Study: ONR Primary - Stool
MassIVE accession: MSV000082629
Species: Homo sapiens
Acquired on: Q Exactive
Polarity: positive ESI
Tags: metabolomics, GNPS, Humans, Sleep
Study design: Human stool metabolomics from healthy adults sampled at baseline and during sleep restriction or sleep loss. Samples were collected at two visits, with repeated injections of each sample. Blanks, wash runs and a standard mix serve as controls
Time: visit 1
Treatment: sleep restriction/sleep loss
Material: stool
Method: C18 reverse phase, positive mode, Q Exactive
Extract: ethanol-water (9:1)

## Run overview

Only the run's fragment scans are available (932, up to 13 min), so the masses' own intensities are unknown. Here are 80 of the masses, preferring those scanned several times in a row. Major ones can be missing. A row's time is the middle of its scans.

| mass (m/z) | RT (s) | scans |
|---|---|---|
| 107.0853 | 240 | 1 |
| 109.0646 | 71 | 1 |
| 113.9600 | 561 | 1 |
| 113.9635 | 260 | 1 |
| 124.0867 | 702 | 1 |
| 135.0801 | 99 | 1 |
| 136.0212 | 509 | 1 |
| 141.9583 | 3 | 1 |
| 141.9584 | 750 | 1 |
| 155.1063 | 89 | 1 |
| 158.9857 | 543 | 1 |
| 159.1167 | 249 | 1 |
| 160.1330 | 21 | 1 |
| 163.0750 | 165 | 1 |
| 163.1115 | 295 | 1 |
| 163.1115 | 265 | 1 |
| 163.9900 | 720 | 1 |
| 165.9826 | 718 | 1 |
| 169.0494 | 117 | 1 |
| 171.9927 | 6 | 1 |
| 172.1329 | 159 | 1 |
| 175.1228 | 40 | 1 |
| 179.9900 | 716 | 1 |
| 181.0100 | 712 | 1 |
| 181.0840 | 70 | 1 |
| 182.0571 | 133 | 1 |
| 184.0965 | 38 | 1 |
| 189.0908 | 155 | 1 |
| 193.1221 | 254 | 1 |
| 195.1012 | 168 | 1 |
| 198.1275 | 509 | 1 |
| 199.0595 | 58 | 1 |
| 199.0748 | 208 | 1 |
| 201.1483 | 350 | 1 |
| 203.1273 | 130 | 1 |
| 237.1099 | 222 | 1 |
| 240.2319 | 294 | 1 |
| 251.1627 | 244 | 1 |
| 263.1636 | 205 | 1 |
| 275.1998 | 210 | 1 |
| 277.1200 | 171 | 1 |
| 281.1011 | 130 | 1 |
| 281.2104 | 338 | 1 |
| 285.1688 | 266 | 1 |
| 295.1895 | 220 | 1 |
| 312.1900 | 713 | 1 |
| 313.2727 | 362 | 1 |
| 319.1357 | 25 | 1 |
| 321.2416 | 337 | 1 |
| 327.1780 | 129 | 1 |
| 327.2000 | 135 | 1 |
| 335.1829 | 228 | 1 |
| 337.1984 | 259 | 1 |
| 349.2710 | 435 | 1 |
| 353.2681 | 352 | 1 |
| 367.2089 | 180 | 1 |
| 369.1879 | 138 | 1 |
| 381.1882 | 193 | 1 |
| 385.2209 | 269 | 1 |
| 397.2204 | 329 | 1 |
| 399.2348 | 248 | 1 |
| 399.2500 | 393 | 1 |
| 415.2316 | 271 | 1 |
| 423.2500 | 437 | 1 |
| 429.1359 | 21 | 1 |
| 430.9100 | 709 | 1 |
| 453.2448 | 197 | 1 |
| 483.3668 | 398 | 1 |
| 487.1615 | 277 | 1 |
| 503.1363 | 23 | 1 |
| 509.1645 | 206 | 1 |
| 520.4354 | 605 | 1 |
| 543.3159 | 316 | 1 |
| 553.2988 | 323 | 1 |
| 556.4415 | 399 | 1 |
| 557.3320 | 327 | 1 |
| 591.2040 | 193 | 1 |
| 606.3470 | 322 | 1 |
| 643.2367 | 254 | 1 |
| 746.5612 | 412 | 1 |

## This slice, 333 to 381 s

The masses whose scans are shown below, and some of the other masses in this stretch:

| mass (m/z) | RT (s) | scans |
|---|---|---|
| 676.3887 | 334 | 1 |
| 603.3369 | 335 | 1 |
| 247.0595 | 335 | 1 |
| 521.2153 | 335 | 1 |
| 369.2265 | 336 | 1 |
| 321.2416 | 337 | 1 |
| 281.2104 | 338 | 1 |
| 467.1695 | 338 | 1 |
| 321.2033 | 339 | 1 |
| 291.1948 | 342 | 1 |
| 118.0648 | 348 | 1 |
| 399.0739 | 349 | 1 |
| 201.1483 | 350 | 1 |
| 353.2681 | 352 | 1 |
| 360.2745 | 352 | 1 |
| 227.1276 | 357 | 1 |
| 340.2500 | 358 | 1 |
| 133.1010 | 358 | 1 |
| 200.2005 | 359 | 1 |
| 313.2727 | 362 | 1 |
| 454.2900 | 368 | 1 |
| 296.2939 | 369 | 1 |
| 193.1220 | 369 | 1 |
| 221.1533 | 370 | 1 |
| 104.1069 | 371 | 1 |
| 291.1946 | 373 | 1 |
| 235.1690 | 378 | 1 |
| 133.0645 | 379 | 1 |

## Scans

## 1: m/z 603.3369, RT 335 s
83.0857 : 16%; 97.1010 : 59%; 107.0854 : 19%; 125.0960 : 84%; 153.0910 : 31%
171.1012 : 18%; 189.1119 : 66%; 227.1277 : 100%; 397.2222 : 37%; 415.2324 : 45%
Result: The ion is C30H51O12+. Estimated probability 0.97.
Assigned peaks:
83.0857: C6H11+
97.1010: C7H13+
107.0854: C8H11+
125.0960: C8H13O+
153.0910: C9H13O2+
171.1012: C9H15O3+
189.1119: C9H17O4+
227.1277: C12H19O4+
397.2222: C21H33O7+
415.2324: C21H35O8+

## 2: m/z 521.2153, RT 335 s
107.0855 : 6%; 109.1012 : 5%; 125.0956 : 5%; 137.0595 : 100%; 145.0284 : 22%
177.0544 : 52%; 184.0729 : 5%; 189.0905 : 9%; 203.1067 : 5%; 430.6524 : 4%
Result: C30H33O8+; most likely C30H32O8 as [M+H]+. No structure assigned. Estimated probability 0.90.
Assigned peaks:
107.0855: C8H11+
109.1012: C8H13+
125.0956: C8H13O+
137.0595: C8H9O2+
145.0284: C9H5O2+
177.0544: C10H9O3+
189.0905: C12H13O2+
203.1067: C13H15O2+

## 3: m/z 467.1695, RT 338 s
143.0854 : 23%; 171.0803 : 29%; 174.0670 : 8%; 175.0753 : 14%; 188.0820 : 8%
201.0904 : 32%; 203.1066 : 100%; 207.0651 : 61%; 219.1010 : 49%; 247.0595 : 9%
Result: Level 4: C26H26O8 | [M+H]+.
Assigned peaks:
143.0854: C11H11+
171.0803: C12H11O+
175.0753: C11H11O2+
201.0904: C13H13O2+
203.1066: C13H15O2+
207.0651: C11H11O4+
219.1010: C13H15O3+
247.0595: C13H11O5+

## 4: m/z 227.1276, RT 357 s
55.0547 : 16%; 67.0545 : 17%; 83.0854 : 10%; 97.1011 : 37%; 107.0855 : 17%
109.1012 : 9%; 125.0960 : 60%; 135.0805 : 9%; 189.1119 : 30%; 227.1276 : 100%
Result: The ion is C12H19O4+. Estimated probability 1.00.
Assigned peaks:
55.0547: C4H7+
67.0545: C5H7+
83.0854: C6H11+
97.1011: C7H13+
107.0855: C8H11+
109.1012: C8H13+
125.0960: C8H13O+
135.0805: C9H11O+
189.1119: C9H17O4+
227.1276: C12H19O4+ precursor

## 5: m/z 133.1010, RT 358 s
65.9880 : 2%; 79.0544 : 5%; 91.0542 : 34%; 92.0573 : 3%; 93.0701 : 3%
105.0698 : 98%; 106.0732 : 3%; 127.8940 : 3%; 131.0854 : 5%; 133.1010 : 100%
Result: The ion is C10H13+. Estimated probability 1.00.
Assigned peaks:
79.0544: C6H7+
91.0542: C7H7+
105.0698: C8H9+
133.1010: C10H13+ precursor

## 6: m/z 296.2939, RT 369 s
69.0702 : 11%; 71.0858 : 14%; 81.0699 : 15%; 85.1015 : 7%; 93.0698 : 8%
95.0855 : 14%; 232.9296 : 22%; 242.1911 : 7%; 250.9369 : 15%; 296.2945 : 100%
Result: The ion is C19H38NO+. This scan alone may not settle the call. Estimated probability 0.91.
Assigned peaks:
69.0702: C5H9+
71.0858: C5H11+
81.0699: C6H9+
85.1015: C6H13+
93.0698: C7H9+
95.0855: C7H11+
296.2945: C19H38NO+ precursor

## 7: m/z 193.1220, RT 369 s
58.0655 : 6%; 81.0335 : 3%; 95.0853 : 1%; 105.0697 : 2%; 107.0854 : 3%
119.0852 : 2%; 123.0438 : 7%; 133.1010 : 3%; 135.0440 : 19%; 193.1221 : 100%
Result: The ion is C12H17O2+. Estimated probability 0.99.
Assigned peaks:
81.0335: C5H5O+
95.0853: C7H11+
105.0697: C8H9+
107.0854: C8H11+
119.0852: C9H11+
123.0438: C7H7O2+
133.1010: C10H13+
135.0440: C8H7O2+
193.1221: C12H17O2+ precursor

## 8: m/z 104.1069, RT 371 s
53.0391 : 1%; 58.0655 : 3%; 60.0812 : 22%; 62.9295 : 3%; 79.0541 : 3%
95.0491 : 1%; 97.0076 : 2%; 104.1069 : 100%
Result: Choline, C[N+](C)(C)CCO; C5H14NO, [M]+. No standard was run. Estimated probability 0.92. Class: Organonitrogen compounds.
Candidates for C5H14NO [M]+, with the chance of each:
Choline, C[N+](C)(C)CCO (0.92)
none of these (0.08)
Assigned peaks:
58.0655: C3H8N+ dimethyliminium
60.0812: C3H10N+ protonated trimethylamine
104.1069: C5H14NO+ precursor

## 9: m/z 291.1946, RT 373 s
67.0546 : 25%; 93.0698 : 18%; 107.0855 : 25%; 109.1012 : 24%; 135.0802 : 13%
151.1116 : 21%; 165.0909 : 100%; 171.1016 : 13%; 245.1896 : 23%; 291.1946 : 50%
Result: The ion is C18H27O3+. Estimated probability 0.98.
Assigned peaks:
67.0546: C5H7+
93.0698: C7H9+
107.0855: C8H11+
109.1012: C8H13+
135.0802: C9H11O+
151.1116: C10H15O+
165.0909: C10H13O2+
171.1016: C9H15O3+
245.1896: C17H25O+
291.1946: C18H27O3+ precursor

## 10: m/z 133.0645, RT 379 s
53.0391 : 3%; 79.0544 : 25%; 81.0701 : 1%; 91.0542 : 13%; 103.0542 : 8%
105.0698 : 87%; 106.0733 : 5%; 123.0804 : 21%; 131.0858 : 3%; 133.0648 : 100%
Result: The ion is C9H9O+. Estimated probability 1.00. Class: Benzene and substituted derivatives.
Assigned peaks:
79.0544: C6H7+
91.0542: C7H7+
103.0542: C8H7+
105.0698: C8H9+
133.0648: C9H9O+ precursor

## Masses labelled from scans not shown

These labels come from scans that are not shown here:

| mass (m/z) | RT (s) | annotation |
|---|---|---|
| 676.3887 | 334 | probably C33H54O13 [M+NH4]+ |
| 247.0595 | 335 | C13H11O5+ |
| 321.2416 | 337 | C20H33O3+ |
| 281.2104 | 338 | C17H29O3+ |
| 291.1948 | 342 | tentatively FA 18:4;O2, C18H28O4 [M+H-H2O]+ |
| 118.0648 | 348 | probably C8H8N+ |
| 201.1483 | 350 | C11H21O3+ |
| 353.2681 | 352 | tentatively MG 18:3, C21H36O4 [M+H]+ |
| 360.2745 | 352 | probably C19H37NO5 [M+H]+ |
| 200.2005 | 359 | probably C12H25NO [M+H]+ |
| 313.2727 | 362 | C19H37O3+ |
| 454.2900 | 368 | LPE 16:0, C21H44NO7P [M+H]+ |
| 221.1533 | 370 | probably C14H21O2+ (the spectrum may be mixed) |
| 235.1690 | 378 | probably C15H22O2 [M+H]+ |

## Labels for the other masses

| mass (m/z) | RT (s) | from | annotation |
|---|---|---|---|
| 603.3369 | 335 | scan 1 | C30H51O12+ |
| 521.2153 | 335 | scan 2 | probably C30H32O8 [M+H]+ |
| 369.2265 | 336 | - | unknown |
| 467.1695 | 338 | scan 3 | probably C26H26O8 [M+H]+ |
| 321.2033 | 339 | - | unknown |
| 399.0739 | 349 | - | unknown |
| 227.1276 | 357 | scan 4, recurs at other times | C12H19O4+ (perhaps background, or a peak's tail) |
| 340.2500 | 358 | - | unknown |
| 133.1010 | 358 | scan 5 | C10H13+ |
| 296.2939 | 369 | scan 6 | probably C19H38NO+ |
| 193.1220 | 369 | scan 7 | C12H17O2+ |
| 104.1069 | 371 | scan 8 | Choline, C5H14NO [M]+ |
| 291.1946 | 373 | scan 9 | C18H27O3+ |
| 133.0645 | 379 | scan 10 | C9H9O+ |